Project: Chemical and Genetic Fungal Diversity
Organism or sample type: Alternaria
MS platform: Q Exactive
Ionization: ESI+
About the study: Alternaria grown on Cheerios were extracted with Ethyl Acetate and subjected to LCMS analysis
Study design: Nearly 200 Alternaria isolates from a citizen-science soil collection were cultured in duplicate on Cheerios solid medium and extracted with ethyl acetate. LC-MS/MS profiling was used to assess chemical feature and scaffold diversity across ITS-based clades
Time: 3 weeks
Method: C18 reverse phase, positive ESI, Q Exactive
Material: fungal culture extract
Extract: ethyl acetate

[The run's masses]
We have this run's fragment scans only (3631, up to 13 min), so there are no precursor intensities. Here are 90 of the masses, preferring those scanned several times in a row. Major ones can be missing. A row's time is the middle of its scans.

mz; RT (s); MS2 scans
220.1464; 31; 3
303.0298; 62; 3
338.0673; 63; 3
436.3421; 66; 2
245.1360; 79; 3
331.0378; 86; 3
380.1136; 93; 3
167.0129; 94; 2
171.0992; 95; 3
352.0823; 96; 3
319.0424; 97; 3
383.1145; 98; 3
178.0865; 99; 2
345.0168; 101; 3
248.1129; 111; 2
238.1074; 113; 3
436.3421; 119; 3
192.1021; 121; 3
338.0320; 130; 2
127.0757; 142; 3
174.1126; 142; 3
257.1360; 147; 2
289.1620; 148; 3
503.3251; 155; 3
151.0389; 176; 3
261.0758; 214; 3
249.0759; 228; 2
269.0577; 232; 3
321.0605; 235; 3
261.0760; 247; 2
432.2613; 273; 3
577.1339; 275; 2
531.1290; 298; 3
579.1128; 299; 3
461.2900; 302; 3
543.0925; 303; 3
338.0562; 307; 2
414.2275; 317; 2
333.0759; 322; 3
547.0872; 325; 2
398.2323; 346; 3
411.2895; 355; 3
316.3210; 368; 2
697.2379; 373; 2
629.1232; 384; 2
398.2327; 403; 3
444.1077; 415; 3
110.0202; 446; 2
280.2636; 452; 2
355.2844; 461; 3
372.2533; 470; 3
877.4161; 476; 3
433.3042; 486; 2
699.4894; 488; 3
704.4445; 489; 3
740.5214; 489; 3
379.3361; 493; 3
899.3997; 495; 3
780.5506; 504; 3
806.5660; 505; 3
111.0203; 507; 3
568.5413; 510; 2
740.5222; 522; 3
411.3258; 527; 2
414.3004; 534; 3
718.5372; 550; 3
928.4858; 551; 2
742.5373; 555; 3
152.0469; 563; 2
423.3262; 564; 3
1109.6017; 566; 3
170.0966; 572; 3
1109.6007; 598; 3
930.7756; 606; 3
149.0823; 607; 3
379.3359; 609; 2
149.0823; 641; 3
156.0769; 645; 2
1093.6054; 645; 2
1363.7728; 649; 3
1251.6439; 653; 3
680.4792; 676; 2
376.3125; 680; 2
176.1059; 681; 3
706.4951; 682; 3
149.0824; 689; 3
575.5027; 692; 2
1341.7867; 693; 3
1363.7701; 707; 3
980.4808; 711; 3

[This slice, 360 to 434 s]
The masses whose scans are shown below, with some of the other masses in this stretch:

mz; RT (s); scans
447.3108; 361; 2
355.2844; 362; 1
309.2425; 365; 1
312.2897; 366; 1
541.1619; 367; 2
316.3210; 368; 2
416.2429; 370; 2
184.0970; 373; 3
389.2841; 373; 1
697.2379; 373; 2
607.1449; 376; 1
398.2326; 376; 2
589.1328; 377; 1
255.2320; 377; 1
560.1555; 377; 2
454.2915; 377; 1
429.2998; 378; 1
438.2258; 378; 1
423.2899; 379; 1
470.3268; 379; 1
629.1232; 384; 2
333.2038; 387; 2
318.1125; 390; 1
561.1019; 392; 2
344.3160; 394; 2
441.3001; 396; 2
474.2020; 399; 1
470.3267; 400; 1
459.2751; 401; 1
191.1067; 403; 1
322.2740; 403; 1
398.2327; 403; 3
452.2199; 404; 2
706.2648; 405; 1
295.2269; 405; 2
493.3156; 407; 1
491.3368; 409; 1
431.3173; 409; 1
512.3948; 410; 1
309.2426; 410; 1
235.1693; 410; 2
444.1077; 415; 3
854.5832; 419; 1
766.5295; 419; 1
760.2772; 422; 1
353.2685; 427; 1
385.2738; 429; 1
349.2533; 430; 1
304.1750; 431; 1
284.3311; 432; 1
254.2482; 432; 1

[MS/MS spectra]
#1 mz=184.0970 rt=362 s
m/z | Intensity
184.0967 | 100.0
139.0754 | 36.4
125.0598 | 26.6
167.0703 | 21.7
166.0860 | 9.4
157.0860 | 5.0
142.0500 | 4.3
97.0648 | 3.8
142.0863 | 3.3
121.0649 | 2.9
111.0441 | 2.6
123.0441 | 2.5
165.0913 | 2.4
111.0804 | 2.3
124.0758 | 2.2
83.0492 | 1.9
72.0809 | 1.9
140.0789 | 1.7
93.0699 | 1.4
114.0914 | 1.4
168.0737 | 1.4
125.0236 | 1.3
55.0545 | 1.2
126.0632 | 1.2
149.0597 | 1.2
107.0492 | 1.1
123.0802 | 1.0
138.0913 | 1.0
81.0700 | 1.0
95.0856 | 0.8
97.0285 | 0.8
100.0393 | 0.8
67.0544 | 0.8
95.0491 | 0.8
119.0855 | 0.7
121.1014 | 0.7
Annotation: Ion C9H14NO3+, likely [M+H]+ of C9H13NO3; structure open. Confidence 0.92.
Peak assignments:
  72.0809 C4H10N+ loss of C5H4O3
  83.0492 C5H7O+ loss of C4H7NO2
  97.0648 C6H9O+ loss of C3H5NO2
  111.0441 C6H7O2+ loss of C3H7NO
  111.0804 C7H11O+ loss of C2H3NO2
  121.0649 C8H9O+ loss of CH5NO2
  123.0441 C7H7O2+ loss of C2H7NO
  124.0758 C7H10NO+ loss of C2H4O2
  125.0598 C7H9O2+ loss of C2H5NO
  139.0754 C8H11O2+ loss of CH3NO
  142.0500 C6H8NO3+ loss of C3H6
  142.0863 C7H12NO2+ loss of C2H2O
  157.0860 C8H13O3+ loss of HCN
  166.0860 C9H12NO2+ loss of H2O
  167.0703 C9H11O3+ loss of NH3
  184.0967 C9H14NO3+ (precursor)
Candidates for C9H13NO3 [M+H]+, with the chance of each:
  15% 3-Aipta, CC(=O)C1=C(O)C(C(C)C)NC1=O
  85% something else

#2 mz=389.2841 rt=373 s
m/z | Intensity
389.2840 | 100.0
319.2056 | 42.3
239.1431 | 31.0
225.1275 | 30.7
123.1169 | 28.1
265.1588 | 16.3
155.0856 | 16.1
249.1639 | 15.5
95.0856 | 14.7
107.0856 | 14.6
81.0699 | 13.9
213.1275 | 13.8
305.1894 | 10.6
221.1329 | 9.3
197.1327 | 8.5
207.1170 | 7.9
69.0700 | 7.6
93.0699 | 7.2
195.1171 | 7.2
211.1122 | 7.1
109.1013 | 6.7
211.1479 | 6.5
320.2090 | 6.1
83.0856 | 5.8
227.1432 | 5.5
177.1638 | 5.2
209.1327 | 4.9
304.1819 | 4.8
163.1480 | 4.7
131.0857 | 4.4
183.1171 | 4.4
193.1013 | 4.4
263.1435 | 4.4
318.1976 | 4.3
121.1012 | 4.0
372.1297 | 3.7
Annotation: Ion formula probably C28H37O+. Confidence 0.61.
Peak assignments:
  69.0700 C5H9+
  81.0699 C6H9+
  83.0856 C6H11+
  93.0699 C7H9+
  95.0856 C7H11+
  107.0856 C8H11+
  109.1013 C8H13+
  121.1012 C9H13+
  123.1169 C9H15+
  131.0857 C10H11+
  155.0856 C12H11+
  163.1480 C12H19+
  177.1638 C13H21+
  183.1171 C14H15+
  193.1013 C15H13+ loss of C13H24O
  195.1171 C15H15+ loss of C13H22O
  197.1327 C15H17+ loss of C13H20O
  207.1170 C16H15+ loss of C12H22O
  209.1327 C16H17+ loss of C12H20O
  211.1122 C15H15O+ loss of C13H22
  211.1479 C16H19+ loss of C12H18O
  213.1275 C15H17O+ loss of C13H20
  221.1329 C17H17+ loss of C11H20O
  225.1275 C16H17O+ loss of C12H20
  227.1432 C16H19O+ loss of C12H18
  239.1431 C17H19O+ loss of C11H18
  249.1639 C19H21+ loss of C9H16O
  263.1435 C19H19O+ loss of C9H18
  265.1588 C19H21O+ loss of C9H16
  304.1819 C22H24O+•
  305.1894 C22H25O+ loss of C6H12
  318.1976 C23H26O+•
  319.2056 C23H27O+ loss of C5H10
  389.2840 C28H37O+ (precursor)

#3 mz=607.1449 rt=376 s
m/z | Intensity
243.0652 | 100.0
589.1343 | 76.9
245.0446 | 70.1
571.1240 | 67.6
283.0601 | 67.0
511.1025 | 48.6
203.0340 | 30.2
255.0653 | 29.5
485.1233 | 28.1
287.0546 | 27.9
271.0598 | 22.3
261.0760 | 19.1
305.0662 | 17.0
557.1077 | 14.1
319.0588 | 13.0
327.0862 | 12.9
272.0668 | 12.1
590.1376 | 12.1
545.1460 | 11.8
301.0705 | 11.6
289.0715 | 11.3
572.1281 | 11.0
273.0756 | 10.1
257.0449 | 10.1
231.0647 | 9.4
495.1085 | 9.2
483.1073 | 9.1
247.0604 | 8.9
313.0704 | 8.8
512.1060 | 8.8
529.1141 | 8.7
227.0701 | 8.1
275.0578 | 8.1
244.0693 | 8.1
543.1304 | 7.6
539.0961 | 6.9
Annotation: The ion is C31H27O13+. Confidence 0.99.
Peak assignments:
  203.0340 C11H7O4+
  227.0701 C14H11O3+
  231.0647 C13H11O4+
  243.0652 C14H11O4+
  245.0446 C13H9O5+
  247.0604 C13H11O5+
  255.0653 C15H11O4+
  257.0449 C14H9O5+
  261.0760 C14H13O5+
  271.0598 C15H11O5+
  273.0756 C15H13O5+
  283.0601 C16H11O5+
  287.0546 C15H11O6+
  289.0715 C15H13O6+
  301.0705 C16H13O6+
  305.0662 C15H13O7+
  313.0704 C17H13O6+
  327.0862 C18H15O6+
  483.1073 C28H19O8+ loss of C3H8O5
  485.1233 C28H21O8+ loss of C3H6O5
  495.1085 C29H19O8+
  511.1025 C29H19O9+
  529.1141 C29H21O10+ loss of C2H6O3
  539.0961 C30H19O10+
  543.1304 C30H23O10+ loss of CH2O2 + H2O
  545.1460 C30H25O10+ loss of CH2O3
  557.1077 C30H21O11+
  571.1240 C31H23O11+ loss of 2 H2O
  589.1343 C31H25O12+ loss of H2O

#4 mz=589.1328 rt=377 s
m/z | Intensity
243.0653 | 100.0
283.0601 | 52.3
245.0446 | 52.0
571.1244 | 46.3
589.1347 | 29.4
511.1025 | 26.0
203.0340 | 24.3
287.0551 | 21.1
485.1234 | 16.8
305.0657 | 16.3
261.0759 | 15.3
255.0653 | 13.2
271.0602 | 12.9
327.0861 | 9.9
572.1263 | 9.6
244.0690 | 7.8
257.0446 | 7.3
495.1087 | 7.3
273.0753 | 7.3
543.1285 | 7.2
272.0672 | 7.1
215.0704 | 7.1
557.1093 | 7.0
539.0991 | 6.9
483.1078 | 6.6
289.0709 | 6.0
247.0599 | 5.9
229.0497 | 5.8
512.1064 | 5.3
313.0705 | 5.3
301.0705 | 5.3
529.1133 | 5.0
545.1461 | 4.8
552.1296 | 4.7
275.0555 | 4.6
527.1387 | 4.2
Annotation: Ion C31H25O12+, likely [M+H]+ of C31H24O12; structure open. Confidence 0.92.
Peak assignments:
  203.0340 C11H7O4+
  215.0704 C13H11O3+
  229.0497 C13H9O4+
  243.0653 C14H11O4+
  245.0446 C13H9O5+
  247.0599 C13H11O5+
  255.0653 C15H11O4+
  257.0446 C14H9O5+
  261.0759 C14H13O5+
  271.0602 C15H11O5+
  273.0753 C15H13O5+
  275.0555 C14H11O6+
  283.0601 C16H11O5+
  287.0551 C15H11O6+
  289.0709 C15H13O6+
  301.0705 C16H13O6+
  305.0657 C15H13O7+
  313.0705 C17H13O6+
  327.0861 C18H15O6+
  483.1078 C28H19O8+ loss of C3H6O4
  485.1234 C28H21O8+ loss of C3H4O4
  495.1087 C29H19O8+ loss of C2H6O4
  511.1025 C29H19O9+ loss of C2H6O3
  529.1133 C29H21O10+ loss of C2H4O2
  539.0991 C30H19O10+
  543.1285 C30H23O10+ loss of CH2O2
  545.1461 C30H25O10+ loss of CO2
  557.1093 C30H21O11+ loss of CH4O
  571.1244 C31H23O11+ loss of H2O
  589.1347 C31H25O12+ (precursor)

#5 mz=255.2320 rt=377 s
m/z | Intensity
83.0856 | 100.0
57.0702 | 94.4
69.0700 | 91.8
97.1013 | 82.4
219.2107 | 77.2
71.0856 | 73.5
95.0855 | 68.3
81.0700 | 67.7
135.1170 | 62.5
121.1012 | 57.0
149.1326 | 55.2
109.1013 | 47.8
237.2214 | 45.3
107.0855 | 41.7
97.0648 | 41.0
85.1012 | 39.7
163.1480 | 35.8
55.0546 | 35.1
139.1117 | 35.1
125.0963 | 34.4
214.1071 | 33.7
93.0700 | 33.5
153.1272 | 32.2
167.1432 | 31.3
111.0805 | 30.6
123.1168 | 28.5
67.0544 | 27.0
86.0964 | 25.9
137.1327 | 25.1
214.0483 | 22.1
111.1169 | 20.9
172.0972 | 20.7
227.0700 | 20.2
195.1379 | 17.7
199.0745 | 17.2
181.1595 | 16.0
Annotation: 16-hydroxypalmitic acid, C16H32O3, [M+H-H2O]+, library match (level 2). SMILES O=C(O)CCCCCCCCCCCCCCCO Shorthand FA 16:0;O. The spectrum does not place double bonds or branches. Class: Fatty Acyls.
Peak assignments:
  55.0546 C4H7+
  57.0702 C4H9+ loss of C12H22O2
  67.0544 C5H7+ loss of C11H24O2
  69.0700 C5H9+ loss of C11H22O2
  71.0856 C5H11+ loss of C11H20O2
  81.0700 C6H9+ loss of C10H22O2
  83.0856 C6H11+ loss of C10H20O2
  85.1012 C6H13+ loss of C10H18O2
  93.0700 C7H9+
  95.0855 C7H11+ loss of C9H20O2
  97.0648 C6H9O+ loss of C10H22O
  97.1013 C7H13+ loss of C9H18O2
  107.0855 C8H11+
  109.1013 C8H13+ loss of C8H18O2
  111.0805 C7H11O+ loss of C9H20O
  111.1169 C8H15+ loss of C8H16O2
  121.1012 C9H13+
  123.1168 C9H15+ loss of C7H16O2
  125.0963 C8H13O+ loss of C8H18O
  135.1170 C10H15+
  137.1327 C10H17+ loss of C6H14O2
  139.1117 C9H15O+ loss of C7H16O
  153.1272 C10H17O+ loss of C6H14O
  167.1432 C11H19O+ loss of C5H12O
  181.1595 C12H21O+ loss of C4H10O
  219.2107 C16H27+ loss of 2 H2O
  237.2214 C16H29O+ loss of H2O

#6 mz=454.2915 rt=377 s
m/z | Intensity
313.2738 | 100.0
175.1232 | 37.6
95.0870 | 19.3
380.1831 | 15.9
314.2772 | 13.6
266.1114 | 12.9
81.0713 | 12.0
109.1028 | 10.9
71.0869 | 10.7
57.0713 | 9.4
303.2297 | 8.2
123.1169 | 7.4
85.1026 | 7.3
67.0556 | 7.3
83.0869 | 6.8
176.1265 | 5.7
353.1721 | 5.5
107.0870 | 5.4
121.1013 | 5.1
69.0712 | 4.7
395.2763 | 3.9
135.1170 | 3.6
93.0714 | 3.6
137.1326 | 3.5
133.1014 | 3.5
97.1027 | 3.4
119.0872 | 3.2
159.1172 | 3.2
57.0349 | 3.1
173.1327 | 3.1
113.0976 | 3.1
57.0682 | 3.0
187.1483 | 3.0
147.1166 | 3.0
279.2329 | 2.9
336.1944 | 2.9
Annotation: [M+H]+ of LPE 16:0, C21H44NO7P (rule-based lipid annotation).
Peak assignments:
  121.1013 C9H13+
  123.1169 C9H15+
  313.2738 C19H37O3+ loss of C2H8NO4P
  353.1721 C15H30O7P+ loss of C6H15N

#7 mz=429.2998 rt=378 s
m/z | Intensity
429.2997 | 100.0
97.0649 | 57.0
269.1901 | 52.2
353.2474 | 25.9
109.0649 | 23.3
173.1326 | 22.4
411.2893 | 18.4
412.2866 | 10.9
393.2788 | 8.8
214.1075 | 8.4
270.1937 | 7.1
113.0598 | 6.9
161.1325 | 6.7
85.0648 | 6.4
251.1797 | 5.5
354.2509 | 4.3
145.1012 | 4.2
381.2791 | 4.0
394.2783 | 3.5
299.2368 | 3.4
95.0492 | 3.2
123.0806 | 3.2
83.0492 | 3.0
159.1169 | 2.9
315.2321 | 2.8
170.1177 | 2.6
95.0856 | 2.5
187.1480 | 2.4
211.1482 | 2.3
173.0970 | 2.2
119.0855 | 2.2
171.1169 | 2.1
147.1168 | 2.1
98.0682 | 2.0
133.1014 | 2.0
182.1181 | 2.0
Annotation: The ion is C27H41O4+. Confidence 1.00. Class: Steroids and steroid derivatives.
Peak assignments:
  83.0492 C5H7O+
  85.0648 C5H9O+
  95.0492 C6H7O+
  95.0856 C7H11+
  97.0649 C6H9O+
  109.0649 C7H9O+
  113.0598 C6H9O2+
  123.0806 C8H11O+
  145.1012 C11H13+
  159.1169 C12H15+
  161.1325 C12H17+
  173.1326 C13H17+
  187.1480 C14H19+
  211.1482 C16H19+
  251.1797 C19H23+ loss of C8H18O4
  269.1901 C19H25O+ loss of C8H16O3
  299.2368 C21H31O+ loss of C6H10O3
  315.2321 C21H31O2+ loss of C6H10O2
  353.2474 C24H33O2+ loss of C3H8O2
  381.2791 C26H37O2+ loss of CH4O2
  393.2788 C27H37O2+ loss of 2 H2O
  411.2893 C27H39O3+ loss of H2O
  429.2997 C27H41O4+ (precursor)

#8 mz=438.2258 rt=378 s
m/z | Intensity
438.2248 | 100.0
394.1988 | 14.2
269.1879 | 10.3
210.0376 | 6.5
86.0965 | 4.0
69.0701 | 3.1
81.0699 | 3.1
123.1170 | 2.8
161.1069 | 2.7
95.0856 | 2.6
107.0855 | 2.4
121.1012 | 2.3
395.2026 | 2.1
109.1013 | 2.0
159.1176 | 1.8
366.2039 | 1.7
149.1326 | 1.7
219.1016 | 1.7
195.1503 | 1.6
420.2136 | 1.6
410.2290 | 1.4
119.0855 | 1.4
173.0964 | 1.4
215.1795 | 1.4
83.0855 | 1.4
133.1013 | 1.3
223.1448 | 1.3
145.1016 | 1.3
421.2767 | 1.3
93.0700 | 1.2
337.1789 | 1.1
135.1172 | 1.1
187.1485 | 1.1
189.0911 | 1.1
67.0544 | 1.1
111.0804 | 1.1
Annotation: Ion C24H33NNaO5+, likely [M+Na]+ of C24H33NO5; structure open. Confidence 0.92.
Peak assignments:
  67.0544 C5H7+
  69.0701 C5H9+
  81.0699 C6H9+
  83.0855 C6H11+
  86.0965 C5H12N+
  93.0700 C7H9+
  95.0856 C7H11+
  107.0855 C8H11+
  109.1013 C8H13+
  111.0804 C7H11O+
  119.0855 C9H11+
  121.1012 C9H13+
  123.1170 C9H15+
  133.1013 C10H13+
  135.1172 C10H15+
  145.1016 C11H13+
  149.1326 C11H17+
  159.1176 C12H15+
  173.0964 C12H13O+
  187.1485 C14H19+
  189.0911 C12H13O2+
  210.0376 C7H9NNaO5+
  215.1795 C16H23+
  219.1016 C13H15O3+
  269.1879 C17H26NaO+ loss of C7H7NO4
  366.2039 C21H29NNaO3+ loss of C3H4O2
  394.1988 C22H29NNaO4+ loss of C2H4O
  420.2136 C24H31NNaO4+ loss of H2O
  438.2248 C24H33NNaO5+ (precursor)

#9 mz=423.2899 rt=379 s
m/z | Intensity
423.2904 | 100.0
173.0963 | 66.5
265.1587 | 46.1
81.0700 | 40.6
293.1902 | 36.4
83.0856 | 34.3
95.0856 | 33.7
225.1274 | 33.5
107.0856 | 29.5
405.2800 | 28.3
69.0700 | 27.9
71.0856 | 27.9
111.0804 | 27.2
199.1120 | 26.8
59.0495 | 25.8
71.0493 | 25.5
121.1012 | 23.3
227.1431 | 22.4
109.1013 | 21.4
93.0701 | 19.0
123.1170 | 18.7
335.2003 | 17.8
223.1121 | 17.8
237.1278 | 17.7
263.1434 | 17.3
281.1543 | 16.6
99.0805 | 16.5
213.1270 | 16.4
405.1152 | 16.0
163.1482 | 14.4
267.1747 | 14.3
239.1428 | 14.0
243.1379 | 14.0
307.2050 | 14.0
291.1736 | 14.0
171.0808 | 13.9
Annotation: The ion is C28H39O3+. Confidence 0.99.
Peak assignments:
  59.0495 C3H7O+
  69.0700 C5H9+
  71.0493 C4H7O+
  71.0856 C5H11+
  81.0700 C6H9+
  83.0856 C6H11+
  93.0701 C7H9+
  95.0856 C7H11+
  99.0805 C6H11O+
  107.0856 C8H11+
  109.1013 C8H13+
  111.0804 C7H11O+
  121.1012 C9H13+
  123.1170 C9H15+
  163.1482 C12H19+
  171.0808 C12H11O+
  173.0963 C12H13O+
  199.1120 C14H15O+
  213.1270 C15H17O+
  223.1121 C16H15O+
  225.1274 C16H17O+ loss of C12H22O2
  227.1431 C16H19O+ loss of C12H20O2
  237.1278 C17H17O+ loss of C11H22O2
  239.1428 C17H19O+ loss of C11H20O2
  243.1379 C16H19O2+ loss of C12H20O
  263.1434 C19H19O+ loss of C9H20O2
  265.1587 C19H21O+ loss of C9H18O2
  267.1747 C19H23O+ loss of C9H16O2
  281.1543 C19H21O2+ loss of C9H18O
  291.1736 C21H23O+ loss of C7H16O2
  293.1902 C21H25O+ loss of C7H14O2
  307.2050 C22H27O+ loss of C6H12O2
  335.2003 C23H27O2+ loss of C5H12O
  405.2800 C28H37O2+ loss of H2O
  423.2904 C28H39O3+ (precursor)

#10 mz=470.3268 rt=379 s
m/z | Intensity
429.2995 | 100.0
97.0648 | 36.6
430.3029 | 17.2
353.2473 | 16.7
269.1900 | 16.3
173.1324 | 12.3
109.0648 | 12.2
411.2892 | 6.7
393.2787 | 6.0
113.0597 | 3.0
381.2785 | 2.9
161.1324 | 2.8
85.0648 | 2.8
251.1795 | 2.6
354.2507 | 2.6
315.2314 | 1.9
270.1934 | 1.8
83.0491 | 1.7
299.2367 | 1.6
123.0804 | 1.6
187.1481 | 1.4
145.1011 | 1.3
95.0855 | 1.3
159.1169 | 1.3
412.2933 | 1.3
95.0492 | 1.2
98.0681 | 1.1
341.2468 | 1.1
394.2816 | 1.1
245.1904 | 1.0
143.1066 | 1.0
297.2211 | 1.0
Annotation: The ion is C29H44NO4+. This ion alone may not settle the call. Confidence 0.94.
Peak assignments:
  97.0648 C6H9O+
  109.0648 C7H9O+
  173.1324 C13H17+
  269.1900 C19H25O+
  353.2473 C24H33O2+ loss of C5H11NO2
  393.2787 C27H37O2+ loss of C2H7NO2
  411.2892 C27H39O3+ loss of C2H5NO
  429.2995 C27H41O4+ loss of C2H3N

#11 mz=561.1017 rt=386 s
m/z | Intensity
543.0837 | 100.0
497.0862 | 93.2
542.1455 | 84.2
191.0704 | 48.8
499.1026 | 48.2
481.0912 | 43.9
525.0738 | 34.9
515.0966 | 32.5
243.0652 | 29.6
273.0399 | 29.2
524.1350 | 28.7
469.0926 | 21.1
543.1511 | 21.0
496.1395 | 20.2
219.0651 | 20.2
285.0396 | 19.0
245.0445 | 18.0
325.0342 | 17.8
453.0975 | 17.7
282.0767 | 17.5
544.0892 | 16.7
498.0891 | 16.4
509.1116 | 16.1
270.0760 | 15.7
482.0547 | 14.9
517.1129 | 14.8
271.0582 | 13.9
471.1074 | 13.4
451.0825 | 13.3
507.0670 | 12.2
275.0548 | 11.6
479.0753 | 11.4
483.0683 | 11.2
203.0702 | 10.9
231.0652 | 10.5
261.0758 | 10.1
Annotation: Ion C29H21O12+, likely [M+H]+ of C29H20O12; structure open. Confidence 0.89.
Peak assignments:
  191.0704 C11H11O3+
  203.0702 C12H11O3+
  219.0651 C12H11O4+
  231.0652 C13H11O4+
  243.0652 C14H11O4+
  245.0445 C13H9O5+
  261.0758 C14H13O5+
  273.0399 C14H9O6+
  275.0548 C14H11O6+
  285.0396 C15H9O6+
  325.0342 C17H9O7+
  451.0825 C27H15O7+ loss of C2H6O5
  453.0975 C27H17O7+ loss of C2H4O5
  469.0926 C27H17O8+ loss of C2H4O4
  471.1074 C27H19O8+ loss of C2H2O4
  479.0753 C28H15O8+
  481.0912 C28H17O8+ loss of CH4O4
  497.0862 C28H17O9+ loss of CH2O2 + H2O
  499.1026 C28H19O9+ loss of CH2O3
  515.0966 C28H19O10+ loss of CH2O2
  517.1129 C28H21O10+ loss of CO2
Candidates for C29H20O12 [M+H]+, with the chance of each:
  9% Alternarlactone B, COc1cc(O)c2c(c1)C1=CC(=O)C3(O)Oc4c(O)cc5oc(=O)c6c(O)cc(OC)cc6c5c4C3C1(C)OC2=O
  4% Verrulactone E, COc1cc(O)c2c(c1)C1=CC(=O)C3(O)c4c(OC)cc(O)c5c(=O)oc6cc(O)c(O)c(c6c45)C3C1(C)OC2=O
  87% something else

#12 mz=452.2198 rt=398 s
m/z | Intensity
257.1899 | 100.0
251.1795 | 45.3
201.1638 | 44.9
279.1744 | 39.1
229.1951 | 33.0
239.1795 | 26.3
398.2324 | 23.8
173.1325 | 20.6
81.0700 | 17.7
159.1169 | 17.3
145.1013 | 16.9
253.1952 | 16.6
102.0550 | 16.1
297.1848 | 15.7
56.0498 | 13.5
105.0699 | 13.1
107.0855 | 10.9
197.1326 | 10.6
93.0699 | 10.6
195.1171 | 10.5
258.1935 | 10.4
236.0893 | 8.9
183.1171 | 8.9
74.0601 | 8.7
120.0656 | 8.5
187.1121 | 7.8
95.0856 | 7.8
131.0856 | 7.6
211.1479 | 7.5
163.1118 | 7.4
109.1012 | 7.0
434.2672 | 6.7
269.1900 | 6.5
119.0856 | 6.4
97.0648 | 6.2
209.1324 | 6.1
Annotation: Ion C24H35ClNO5+, likely [M+H]+ of C24H34ClNO5; structure open. This ion alone may not settle the call. Confidence 0.92.
Peak assignments:
  56.0498 C3H6N+
  74.0601 C3H8NO+
  81.0700 C6H9+
  93.0699 C7H9+
  95.0856 C7H11+
  97.0648 C6H9O+
  102.0550 C4H8NO2+
  105.0699 C8H9+
  107.0855 C8H11+
  109.1012 C8H13+
  119.0856 C9H11+
  120.0656 C4H10NO3+
  131.0856 C10H11+
  145.1013 C11H13+
  159.1169 C12H15+
  163.1118 C11H15O+
  173.1325 C13H17+
  183.1171 C14H15+
  187.1121 C13H15O+
  195.1171 C15H15+
  197.1326 C15H17+
  201.1638 C15H21+
  209.1324 C16H17+
  211.1479 C16H19+
  229.1951 C17H25+
  239.1795 C18H23+
  251.1795 C19H23+
  253.1952 C19H25+ loss of C5H10ClNO5
  257.1899 C18H25O+ loss of C6H10ClNO4
  269.1900 C19H25O+ loss of C5H10ClNO4
  279.1744 C17H26ClN+•
  297.1848 C20H25O2+ loss of C4H10ClNO3
  398.2324 C24H32NO4+

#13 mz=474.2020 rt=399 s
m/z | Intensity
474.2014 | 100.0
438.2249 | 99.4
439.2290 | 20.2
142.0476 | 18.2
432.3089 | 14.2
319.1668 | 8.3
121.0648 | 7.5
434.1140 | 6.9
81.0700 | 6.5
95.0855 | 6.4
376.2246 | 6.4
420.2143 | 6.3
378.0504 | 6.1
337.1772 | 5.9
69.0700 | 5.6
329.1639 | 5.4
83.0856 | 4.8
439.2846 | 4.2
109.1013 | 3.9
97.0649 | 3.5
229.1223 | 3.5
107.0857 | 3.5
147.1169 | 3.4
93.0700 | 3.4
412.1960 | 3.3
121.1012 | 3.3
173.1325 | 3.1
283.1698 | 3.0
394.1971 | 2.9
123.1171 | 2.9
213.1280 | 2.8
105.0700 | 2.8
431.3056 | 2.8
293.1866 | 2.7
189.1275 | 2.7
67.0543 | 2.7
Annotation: Ion C24H34ClNNaO5+, likely [M+Na]+ of C24H34ClNO5; structure open. Confidence 0.98.
Peak assignments:
  69.0700 C5H9+
  81.0700 C6H9+
  83.0856 C6H11+
  95.0855 C7H11+
  121.0648 C8H9O+
  142.0476 C4H9NNaO3+
  329.1639 C19H27ClNaO+ loss of C5H7NO4
  376.2246 C23H31NNaO2+ loss of CH3ClO3
  438.2249 C24H33NNaO5+ loss of HCl
  474.2014 C24H34ClNNaO5+ (precursor)

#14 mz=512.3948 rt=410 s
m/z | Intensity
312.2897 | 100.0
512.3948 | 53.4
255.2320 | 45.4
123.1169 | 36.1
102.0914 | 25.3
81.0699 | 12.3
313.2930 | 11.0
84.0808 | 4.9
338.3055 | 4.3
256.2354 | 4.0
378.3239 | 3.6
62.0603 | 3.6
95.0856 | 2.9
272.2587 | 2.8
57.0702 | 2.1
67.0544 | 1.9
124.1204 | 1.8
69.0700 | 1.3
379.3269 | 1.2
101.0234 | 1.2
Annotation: Ion formula probably C29H54NO6+. Confidence 0.77.
Peak assignments:
  81.0699 C6H9+
  84.0808 C5H10N+
  102.0914 C5H12NO+
  123.1169 C9H15+
  255.2320 C16H31O2+
  312.2897 C19H38NO2+
  338.3055 C21H40NO2+ loss of C8H14O4
  512.3948 C29H54NO6+ (precursor)

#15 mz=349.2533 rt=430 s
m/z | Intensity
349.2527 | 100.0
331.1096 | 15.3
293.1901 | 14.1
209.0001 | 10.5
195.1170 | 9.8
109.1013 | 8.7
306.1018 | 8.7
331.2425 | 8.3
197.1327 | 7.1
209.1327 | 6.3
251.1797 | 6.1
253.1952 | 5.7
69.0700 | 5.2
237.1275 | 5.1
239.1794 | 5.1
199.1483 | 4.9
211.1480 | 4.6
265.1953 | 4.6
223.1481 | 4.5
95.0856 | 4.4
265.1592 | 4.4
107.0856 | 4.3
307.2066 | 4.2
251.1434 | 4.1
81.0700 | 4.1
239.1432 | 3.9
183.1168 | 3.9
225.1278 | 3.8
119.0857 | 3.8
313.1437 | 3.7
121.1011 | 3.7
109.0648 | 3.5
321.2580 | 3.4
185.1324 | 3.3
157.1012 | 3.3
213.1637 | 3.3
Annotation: Ion formula probably C25H33O+. Confidence 0.81.
Peak assignments:
  69.0700 C5H9+
  81.0700 C6H9+
  95.0856 C7H11+
  107.0856 C8H11+
  109.0648 C7H9O+
  109.1013 C8H13+
  119.0857 C9H11+
  121.1011 C9H13+
  157.1012 C12H13+ loss of C13H20O
  183.1168 C14H15+ loss of C11H18O
  185.1324 C14H17+ loss of C11H16O
  195.1170 C15H15+ loss of C10H18O
  197.1327 C15H17+ loss of C10H16O
  199.1483 C15H19+ loss of C10H14O
  209.1327 C16H17+ loss of C9H16O
  211.1480 C16H19+ loss of C9H14O
  213.1637 C16H21+ loss of C9H12O
  223.1481 C17H19+ loss of C8H14O
  225.1278 C16H17O+ loss of C9H16
  237.1275 C17H17O+ loss of C8H16
  239.1432 C17H19O+ loss of C8H14
  239.1794 C18H23+ loss of C7H10O
  251.1434 C18H19O+ loss of C7H14
  251.1797 C19H23+ loss of C6H10O
  253.1952 C19H25+ loss of C6H8O
  265.1592 C19H21O+ loss of C6H12
  265.1953 C20H25+ loss of C5H8O
  293.1901 C21H25O+ loss of C4H8
  307.2066 C22H27O+ loss of C3H6
  321.2580 C24H33+ loss of CO
  331.2425 C25H31+ loss of H2O
  349.2527 C25H33O+ (precursor)

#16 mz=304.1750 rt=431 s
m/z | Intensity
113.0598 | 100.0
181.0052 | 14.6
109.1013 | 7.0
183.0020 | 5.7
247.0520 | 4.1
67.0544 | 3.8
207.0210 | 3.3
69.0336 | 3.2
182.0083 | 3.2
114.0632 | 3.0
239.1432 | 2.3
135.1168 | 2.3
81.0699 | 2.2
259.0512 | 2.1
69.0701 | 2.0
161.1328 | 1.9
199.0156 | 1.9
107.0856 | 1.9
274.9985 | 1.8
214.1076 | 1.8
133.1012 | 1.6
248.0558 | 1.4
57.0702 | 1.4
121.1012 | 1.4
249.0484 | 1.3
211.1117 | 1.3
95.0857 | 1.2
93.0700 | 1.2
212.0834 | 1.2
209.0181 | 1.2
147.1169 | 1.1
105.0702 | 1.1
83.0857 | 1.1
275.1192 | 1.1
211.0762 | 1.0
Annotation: Ion formula probably C14H26NO6+. Confidence 0.89. Class: Carboxylic acids and derivatives.
Peak assignments:
  109.1013 C8H13+ loss of C6H13NO6
  113.0598 C6H9O2+ loss of C8H17NO4

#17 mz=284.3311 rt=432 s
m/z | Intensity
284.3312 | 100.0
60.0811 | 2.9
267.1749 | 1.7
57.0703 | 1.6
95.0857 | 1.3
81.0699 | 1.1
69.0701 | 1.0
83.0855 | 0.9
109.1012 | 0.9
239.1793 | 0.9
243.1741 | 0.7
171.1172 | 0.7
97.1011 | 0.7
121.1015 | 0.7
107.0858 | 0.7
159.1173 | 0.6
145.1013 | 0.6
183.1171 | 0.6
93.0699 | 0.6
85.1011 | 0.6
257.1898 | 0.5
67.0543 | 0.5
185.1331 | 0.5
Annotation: The ion is C19H42N+.

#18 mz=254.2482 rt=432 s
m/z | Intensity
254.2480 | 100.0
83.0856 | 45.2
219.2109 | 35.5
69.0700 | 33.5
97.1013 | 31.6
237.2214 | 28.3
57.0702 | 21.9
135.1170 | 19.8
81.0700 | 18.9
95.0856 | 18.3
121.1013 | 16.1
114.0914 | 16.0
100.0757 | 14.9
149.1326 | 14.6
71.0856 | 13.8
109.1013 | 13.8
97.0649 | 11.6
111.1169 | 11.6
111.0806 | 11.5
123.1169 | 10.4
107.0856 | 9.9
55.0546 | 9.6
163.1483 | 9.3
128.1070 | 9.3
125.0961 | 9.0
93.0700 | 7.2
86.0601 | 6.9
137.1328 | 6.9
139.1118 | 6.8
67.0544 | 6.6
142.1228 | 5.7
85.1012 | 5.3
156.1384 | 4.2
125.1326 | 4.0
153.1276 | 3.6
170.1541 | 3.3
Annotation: Ion C16H32NO+, likely [M+H]+ of C16H31NO; structure open. Confidence 0.75. Class: Fatty Acyls.
Peak assignments:
  55.0546 C4H7+ loss of C12H25NO
  57.0702 C4H9+ loss of C12H23NO
  67.0544 C5H7+ loss of C11H25NO
  69.0700 C5H9+ loss of C11H23NO
  71.0856 C5H11+ loss of C11H21NO
  81.0700 C6H9+ loss of C10H23NO
  83.0856 C6H11+ loss of C10H21NO
  85.1012 C6H13+ loss of C10H19NO
  86.0601 C4H8NO+ loss of C12H24
  93.0700 C7H9+
  95.0856 C7H11+ loss of C9H21NO
  97.0649 C6H9O+ loss of C10H23N
  97.1013 C7H13+ loss of C9H19NO
  100.0757 C5H10NO+ loss of C11H22
  107.0856 C8H11+
  109.1013 C8H13+ loss of C8H19NO
  111.0806 C7H11O+ loss of C9H21N
  111.1169 C8H15+ loss of C8H17NO
  114.0914 C6H12NO+ loss of C10H20
  121.1013 C9H13+
  123.1169 C9H15+ loss of C7H17NO
  125.0961 C8H13O+ loss of C8H19N
  125.1326 C9H17+ loss of C7H15NO
  128.1070 C7H14NO+ loss of C9H18
  135.1170 C10H15+
  137.1328 C10H17+ loss of C6H15NO
  139.1118 C9H15O+ loss of C7H17N
  142.1228 C8H16NO+ loss of C8H16
  153.1276 C10H17O+ loss of C6H15N
  156.1384 C9H18NO+ loss of C7H14
  170.1541 C10H20NO+ loss of C6H12
  219.2109 C16H27+ loss of H2O + NH3
  237.2214 C16H29O+ loss of NH3
  254.2480 C16H32NO+ (precursor)

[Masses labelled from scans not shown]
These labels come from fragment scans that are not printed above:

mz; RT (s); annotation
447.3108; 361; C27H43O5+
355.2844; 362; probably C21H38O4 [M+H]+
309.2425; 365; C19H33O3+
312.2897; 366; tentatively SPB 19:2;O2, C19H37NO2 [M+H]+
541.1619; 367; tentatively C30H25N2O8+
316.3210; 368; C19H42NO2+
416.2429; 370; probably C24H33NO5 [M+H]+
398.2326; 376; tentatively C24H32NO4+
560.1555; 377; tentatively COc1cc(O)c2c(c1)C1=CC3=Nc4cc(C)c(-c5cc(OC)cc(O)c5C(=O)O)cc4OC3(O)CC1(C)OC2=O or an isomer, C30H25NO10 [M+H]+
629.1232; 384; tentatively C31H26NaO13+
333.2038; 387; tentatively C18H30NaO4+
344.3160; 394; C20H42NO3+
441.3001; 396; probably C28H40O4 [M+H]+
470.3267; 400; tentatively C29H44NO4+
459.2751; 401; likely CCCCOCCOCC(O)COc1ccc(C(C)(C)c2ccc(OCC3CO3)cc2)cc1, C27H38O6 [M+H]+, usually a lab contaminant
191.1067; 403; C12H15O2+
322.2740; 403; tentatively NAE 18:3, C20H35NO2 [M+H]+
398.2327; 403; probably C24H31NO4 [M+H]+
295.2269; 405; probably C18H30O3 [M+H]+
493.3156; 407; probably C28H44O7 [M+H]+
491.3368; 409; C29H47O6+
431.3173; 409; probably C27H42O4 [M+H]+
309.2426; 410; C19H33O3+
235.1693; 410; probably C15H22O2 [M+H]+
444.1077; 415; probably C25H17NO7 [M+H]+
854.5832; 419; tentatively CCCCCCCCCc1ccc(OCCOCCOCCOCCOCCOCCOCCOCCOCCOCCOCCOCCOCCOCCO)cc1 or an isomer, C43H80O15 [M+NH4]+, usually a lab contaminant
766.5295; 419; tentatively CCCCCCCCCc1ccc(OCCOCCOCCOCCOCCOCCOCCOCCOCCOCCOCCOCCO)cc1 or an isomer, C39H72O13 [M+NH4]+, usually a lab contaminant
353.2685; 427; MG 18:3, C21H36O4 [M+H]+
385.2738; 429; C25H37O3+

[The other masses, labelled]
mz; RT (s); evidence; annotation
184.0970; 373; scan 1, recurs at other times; probably C9H13NO3 [M+H]+ (perhaps background, or a peak's tail)
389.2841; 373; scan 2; tentatively C28H37O+
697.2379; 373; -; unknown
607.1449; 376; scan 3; C31H27O13+
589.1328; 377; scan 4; probably C31H24O12 [M+H]+
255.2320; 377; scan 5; putatively 16-hydroxypalmitic acid or an isomer, C16H32O3 [M+H-H2O]+
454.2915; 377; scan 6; LPE 16:0, C21H44NO7P [M+H]+
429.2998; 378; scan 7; C27H41O4+
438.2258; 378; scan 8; probably C24H33NO5 [M+Na]+
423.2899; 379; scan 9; C28H39O3+
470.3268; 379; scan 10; probably C29H44NO4+
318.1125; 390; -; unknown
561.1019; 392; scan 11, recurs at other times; probably C29H20O12 [M+H]+ (perhaps background, or a peak's tail)
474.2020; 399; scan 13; probably C24H34ClNO5 [M+Na]+
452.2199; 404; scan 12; probably C24H34ClNO5 [M+H]+
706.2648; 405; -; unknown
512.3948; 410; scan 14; tentatively C29H54NO6+
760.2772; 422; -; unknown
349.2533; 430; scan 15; tentatively C25H33O+
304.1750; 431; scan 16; tentatively C14H26NO6+
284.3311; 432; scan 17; probably C19H42N+
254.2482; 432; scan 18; probably C16H31NO [M+H]+